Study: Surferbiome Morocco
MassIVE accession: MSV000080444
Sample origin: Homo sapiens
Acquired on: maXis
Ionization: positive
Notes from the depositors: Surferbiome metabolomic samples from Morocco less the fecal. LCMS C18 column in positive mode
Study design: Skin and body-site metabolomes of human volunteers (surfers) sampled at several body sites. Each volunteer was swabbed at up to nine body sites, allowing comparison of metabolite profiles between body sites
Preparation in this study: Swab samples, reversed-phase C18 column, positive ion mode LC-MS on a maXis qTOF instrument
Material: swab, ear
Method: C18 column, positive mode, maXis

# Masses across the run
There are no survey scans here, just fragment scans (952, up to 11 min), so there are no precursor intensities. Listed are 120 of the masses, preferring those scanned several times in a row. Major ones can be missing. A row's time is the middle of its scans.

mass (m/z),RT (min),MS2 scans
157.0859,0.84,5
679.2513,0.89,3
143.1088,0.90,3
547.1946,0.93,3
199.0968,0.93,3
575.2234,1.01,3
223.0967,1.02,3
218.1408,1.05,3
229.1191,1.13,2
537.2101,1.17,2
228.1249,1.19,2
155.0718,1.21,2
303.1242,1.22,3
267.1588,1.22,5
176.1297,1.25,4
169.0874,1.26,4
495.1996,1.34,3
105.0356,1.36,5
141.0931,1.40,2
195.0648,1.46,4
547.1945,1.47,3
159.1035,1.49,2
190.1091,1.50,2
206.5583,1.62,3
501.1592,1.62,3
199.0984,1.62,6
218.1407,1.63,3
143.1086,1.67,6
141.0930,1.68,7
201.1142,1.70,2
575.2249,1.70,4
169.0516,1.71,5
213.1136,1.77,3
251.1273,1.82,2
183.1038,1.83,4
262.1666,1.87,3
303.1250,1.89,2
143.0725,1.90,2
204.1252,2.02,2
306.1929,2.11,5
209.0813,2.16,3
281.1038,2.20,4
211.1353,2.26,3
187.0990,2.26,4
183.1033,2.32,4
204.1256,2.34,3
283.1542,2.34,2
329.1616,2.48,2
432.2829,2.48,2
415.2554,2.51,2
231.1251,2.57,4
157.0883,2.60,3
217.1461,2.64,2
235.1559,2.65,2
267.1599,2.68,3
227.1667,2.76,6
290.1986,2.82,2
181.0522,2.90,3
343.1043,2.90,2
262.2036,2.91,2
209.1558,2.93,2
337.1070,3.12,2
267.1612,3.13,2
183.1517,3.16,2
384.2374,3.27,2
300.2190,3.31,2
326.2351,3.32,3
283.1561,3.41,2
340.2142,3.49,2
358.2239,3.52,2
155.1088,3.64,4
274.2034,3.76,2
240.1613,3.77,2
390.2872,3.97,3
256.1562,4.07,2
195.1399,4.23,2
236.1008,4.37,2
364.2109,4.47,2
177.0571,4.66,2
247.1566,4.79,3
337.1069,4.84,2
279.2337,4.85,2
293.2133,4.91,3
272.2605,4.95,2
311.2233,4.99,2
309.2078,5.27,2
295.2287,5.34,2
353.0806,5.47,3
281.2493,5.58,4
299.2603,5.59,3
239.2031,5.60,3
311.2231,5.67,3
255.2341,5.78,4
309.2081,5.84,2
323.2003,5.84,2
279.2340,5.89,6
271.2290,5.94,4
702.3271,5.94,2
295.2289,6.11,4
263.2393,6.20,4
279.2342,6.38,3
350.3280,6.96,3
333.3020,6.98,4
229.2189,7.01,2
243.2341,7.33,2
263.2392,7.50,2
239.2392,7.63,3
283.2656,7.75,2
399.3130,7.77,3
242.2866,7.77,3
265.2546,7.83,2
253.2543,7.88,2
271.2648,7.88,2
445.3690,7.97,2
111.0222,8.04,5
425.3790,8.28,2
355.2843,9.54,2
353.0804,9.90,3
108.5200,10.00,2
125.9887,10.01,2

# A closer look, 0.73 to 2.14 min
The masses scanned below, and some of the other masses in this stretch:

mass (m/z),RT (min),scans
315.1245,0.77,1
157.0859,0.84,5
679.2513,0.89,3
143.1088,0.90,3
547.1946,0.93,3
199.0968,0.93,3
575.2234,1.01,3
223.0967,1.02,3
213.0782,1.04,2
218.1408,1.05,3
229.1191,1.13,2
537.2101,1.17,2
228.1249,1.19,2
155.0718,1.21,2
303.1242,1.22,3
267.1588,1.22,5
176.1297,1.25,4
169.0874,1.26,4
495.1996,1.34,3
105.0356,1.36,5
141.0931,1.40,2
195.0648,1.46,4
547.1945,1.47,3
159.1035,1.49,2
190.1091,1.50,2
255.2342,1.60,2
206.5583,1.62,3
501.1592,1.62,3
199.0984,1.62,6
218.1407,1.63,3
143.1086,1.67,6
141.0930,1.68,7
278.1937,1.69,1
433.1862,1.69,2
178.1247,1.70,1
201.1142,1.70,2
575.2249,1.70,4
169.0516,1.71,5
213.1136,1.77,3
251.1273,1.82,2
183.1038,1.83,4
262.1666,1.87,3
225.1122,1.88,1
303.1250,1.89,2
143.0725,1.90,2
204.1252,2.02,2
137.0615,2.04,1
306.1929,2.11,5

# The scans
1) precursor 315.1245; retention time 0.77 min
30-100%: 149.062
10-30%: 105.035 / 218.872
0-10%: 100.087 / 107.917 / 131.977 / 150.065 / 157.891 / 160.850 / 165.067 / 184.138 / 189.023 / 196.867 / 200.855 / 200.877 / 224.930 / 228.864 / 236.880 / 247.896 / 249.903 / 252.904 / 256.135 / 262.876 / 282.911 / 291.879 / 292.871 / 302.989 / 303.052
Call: [M+H]+ of C18H18O5; a weak lead is Diethylene glycol dibenzoate, O=C(OCCOCCOC(=O)c1ccccc1)c1ccccc1 or something close to it. Estimated probability 0.57.
Possible structures for C18H18O5 [M+H]+ (probability): Diethylene glycol dibenzoate, O=C(OCCOCCOC(=O)c1ccccc1)c1ccccc1 (0.43) | none of these (0.57)
Fragment ions: m/z 105.035 C7H5O+ | m/z 149.062 C9H9O2+

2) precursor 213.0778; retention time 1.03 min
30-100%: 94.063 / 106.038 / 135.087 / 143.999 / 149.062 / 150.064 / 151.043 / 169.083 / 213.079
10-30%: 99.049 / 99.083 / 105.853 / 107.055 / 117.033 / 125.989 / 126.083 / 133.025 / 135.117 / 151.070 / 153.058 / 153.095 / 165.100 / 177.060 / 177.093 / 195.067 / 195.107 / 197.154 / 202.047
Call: Best ion formula, uncertain: C10H13O5+. Much of the strong signal is not assigned to this ion.

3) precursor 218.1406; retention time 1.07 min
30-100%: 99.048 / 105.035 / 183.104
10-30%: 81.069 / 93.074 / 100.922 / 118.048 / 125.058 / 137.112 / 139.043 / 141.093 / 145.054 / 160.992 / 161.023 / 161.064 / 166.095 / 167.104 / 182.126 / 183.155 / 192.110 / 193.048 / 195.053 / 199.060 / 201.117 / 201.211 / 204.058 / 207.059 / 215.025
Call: Best ion formula, uncertain: C10H20NO4+. Much of the strong signal is not assigned to this ion.

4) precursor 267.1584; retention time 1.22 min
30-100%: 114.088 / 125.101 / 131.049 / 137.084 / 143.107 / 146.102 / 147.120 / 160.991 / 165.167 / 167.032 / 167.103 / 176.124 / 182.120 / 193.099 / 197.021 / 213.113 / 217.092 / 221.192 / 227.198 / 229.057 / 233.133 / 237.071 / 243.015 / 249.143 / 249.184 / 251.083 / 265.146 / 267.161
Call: Best ion formula, uncertain: C15H23O4+. A better scan would help confirm this. Much of the strong signal is not assigned to this ion.

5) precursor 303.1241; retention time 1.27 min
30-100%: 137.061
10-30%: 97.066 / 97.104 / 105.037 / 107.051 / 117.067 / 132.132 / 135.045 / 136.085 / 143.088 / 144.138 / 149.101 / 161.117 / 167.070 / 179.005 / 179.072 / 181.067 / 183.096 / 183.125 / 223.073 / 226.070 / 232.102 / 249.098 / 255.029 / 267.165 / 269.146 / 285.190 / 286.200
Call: Best ion formula, uncertain: C17H19O5+. Much of the strong signal is not assigned to this ion.

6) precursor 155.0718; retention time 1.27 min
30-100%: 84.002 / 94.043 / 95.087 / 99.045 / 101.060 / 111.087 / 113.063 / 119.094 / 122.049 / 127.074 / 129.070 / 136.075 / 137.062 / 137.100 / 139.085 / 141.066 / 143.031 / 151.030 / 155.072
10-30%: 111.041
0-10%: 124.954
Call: Best ion formula, uncertain: C8H11O3+. Much of the strong signal is not assigned to this ion.

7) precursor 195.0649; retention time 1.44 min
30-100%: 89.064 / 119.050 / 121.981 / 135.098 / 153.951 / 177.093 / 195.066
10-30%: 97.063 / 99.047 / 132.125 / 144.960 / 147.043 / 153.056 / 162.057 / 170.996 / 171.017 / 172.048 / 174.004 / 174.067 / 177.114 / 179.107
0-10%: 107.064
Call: Best ion formula, uncertain: C8H12NaO4+. Another ion of the same compound would help confirm this. Much of the strong signal is not assigned to this ion.

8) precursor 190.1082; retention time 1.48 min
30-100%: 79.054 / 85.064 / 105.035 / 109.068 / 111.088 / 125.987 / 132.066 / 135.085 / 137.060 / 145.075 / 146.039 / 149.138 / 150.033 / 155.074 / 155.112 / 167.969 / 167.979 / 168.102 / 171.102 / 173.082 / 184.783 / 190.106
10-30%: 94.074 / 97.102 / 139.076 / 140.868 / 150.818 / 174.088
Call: Best ion formula, uncertain: C8H16NO4+.

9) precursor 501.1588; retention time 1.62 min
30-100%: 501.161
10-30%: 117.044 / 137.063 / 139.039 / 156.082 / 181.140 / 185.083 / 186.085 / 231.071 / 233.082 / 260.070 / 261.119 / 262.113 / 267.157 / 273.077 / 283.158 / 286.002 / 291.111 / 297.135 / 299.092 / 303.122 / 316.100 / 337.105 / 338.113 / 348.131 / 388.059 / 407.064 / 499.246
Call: Best ion formula, uncertain: C20H30NaO13+. Another ion of the same compound would help confirm this. Estimated probability 0.73.
Fragment ions: m/z 185.083 C9H13O4+ | m/z 231.071 C6H15O9+ | m/z 267.157 C13H24NaO4+ | m/z 283.158 C15H23O5+ | m/z 291.111 C12H19O8+ | m/z 299.092 C17H15O5+ | m/z 501.161 precursor

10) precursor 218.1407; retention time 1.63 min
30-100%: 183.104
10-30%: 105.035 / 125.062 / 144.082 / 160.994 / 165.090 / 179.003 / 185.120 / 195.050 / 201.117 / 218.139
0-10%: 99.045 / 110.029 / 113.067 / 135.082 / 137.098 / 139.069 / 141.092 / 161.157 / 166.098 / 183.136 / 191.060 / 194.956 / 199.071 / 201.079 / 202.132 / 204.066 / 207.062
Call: Best ion formula, uncertain: C10H20NO4+. Estimated probability 0.89.
Fragment ions: m/z 99.045 C5H7O2+ | m/z 105.035 C7H5O+ | m/z 125.062 C7H9O2+ | m/z 135.082 C9H11O+ | m/z 137.098 C9H13O+ | m/z 141.092 C8H13O2+ loss of C2H7NO2 | m/z 183.104 C10H15O3+ loss of H2O + NH3 | m/z 218.139 precursor

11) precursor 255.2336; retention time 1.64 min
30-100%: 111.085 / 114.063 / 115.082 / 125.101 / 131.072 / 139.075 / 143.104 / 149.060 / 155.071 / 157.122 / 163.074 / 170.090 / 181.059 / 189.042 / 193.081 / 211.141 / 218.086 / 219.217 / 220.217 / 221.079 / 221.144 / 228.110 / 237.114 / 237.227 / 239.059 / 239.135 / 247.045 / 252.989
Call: Best ion formula, uncertain: C16H31O2+. Much of the strong signal is not assigned to this ion.

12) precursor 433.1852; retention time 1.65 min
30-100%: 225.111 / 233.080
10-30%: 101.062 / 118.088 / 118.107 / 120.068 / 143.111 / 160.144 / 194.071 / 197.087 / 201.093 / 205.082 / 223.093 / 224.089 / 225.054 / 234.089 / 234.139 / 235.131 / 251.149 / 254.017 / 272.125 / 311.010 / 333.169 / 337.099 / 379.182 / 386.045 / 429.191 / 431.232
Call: By mass alone: 160.144 C7H18N3O+, 118.088 C5H12NO2+.

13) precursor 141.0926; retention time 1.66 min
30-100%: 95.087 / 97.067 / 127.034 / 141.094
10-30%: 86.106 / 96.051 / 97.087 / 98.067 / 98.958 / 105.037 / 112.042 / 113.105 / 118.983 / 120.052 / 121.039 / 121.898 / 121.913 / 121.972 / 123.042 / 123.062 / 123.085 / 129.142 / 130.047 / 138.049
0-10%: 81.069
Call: Best ion formula, uncertain: C8H13O2+.

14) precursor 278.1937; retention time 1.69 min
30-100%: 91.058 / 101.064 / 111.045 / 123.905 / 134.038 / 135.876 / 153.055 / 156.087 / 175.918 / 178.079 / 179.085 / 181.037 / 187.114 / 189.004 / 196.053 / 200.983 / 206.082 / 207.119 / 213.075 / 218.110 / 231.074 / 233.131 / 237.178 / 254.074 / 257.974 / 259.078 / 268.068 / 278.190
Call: Best ion formula, uncertain: C20H24N+. A better scan would help confirm this. Much of the strong signal is not assigned to this ion.

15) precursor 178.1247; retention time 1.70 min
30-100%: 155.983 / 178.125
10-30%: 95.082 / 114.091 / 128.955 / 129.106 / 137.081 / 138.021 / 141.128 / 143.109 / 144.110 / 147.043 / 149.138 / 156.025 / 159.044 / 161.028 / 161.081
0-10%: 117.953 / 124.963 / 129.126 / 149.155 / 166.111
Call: Best ion formula, uncertain: C11H16NO+. A better scan would help confirm this. Much of the strong signal is not assigned to this ion.

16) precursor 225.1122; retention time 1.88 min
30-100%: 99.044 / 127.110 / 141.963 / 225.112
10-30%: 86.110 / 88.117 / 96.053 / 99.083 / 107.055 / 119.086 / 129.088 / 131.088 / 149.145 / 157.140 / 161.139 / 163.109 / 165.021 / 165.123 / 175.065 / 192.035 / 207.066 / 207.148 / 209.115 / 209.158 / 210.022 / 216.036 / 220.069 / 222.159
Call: Best ion formula, uncertain: C12H17O4+. A better scan would help confirm this. Much of the strong signal is not assigned to this ion.

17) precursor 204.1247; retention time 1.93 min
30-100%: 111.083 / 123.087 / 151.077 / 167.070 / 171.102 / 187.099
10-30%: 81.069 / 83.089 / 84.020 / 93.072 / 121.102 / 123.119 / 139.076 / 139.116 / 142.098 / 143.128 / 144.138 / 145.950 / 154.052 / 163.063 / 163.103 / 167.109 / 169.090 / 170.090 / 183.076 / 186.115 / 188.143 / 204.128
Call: Composition C9H18NO4+; not identified further.

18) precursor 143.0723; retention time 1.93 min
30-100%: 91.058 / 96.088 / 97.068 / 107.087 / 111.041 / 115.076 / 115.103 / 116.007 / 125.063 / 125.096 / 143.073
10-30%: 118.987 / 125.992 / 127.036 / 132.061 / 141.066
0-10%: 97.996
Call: Precursor loses H2O to 125.063, CH2O2 to 97.068.

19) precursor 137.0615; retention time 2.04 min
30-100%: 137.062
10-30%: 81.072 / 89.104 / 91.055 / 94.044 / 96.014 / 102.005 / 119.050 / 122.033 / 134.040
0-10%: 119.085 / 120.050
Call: Best ion formula, uncertain: C8H9O2+.

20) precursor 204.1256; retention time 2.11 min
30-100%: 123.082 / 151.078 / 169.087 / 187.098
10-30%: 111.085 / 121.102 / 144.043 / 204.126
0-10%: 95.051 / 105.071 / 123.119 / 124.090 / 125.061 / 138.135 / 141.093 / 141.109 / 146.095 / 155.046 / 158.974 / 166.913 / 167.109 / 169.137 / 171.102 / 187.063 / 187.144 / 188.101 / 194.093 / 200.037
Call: Best ion formula, uncertain: C9H18NO4+. Estimated probability 0.81.
Fragment ions: m/z 95.051 C6H7O+ | m/z 105.071 C8H9+ | m/z 123.082 C8H11O+ | m/z 125.061 C7H9O2+ | m/z 141.093 C8H13O2+ loss of CH5NO2 | m/z 151.078 C9H11O2+ loss of 2 H2O + NH3 | m/z 169.087 C9H13O3+ loss of H2O + NH3 | m/z 187.098 C9H15O4+ loss of NH3 | m/z 204.126 precursor

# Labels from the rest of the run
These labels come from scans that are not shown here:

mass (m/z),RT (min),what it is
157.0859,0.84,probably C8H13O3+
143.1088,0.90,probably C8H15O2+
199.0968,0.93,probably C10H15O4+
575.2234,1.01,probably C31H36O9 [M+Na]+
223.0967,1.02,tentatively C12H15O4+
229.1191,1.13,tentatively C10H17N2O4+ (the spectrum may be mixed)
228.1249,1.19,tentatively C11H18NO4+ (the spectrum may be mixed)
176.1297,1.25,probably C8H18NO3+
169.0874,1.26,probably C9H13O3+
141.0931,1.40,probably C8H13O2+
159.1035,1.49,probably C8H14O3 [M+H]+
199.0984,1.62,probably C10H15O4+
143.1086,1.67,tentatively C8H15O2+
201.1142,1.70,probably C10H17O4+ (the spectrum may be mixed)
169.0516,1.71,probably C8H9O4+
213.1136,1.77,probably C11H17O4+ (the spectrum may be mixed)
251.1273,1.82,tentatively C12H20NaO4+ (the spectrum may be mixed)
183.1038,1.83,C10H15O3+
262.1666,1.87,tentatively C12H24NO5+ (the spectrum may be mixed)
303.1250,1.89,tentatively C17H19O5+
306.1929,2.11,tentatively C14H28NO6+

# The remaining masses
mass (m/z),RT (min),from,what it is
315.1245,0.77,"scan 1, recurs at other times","tentatively Diethylene glycol dibenzoate or an isomer, C18H18O5 [M+H]+, usually a lab contaminant (perhaps background, or a peak's tail)"
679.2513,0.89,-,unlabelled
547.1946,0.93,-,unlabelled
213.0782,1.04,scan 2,tentatively C10H13O5+ (the spectrum may be mixed)
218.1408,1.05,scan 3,tentatively C10H20NO4+ (the spectrum may be mixed)
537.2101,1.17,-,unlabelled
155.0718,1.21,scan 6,tentatively C8H11O3+ (the spectrum may be mixed)
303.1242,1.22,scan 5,tentatively C17H19O5+ (the spectrum may be mixed)
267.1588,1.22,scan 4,tentatively C15H23O4+ (the spectrum may be mixed)
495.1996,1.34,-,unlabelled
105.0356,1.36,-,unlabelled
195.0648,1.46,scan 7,tentatively C8H12NaO4+ (the spectrum may be mixed)
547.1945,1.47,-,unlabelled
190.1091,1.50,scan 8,tentatively C8H16NO4+
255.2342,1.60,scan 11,tentatively C16H31O2+ (the spectrum may be mixed)
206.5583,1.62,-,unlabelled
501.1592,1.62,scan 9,tentatively C20H30NaO13+
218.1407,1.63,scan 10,tentatively C10H20NO4+
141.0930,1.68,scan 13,tentatively C8H13O2+
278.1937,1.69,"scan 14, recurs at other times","tentatively C20H24N+ (the spectrum may be mixed) (perhaps background, or a peak's tail)"
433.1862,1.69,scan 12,unlabelled
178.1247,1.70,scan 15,tentatively C11H16NO+ (the spectrum may be mixed)
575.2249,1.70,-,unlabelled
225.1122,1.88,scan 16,tentatively C12H17O4+ (the spectrum may be mixed)
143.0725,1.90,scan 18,unlabelled
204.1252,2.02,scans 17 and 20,probably C9H18NO4+
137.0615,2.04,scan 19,tentatively C8H9O2+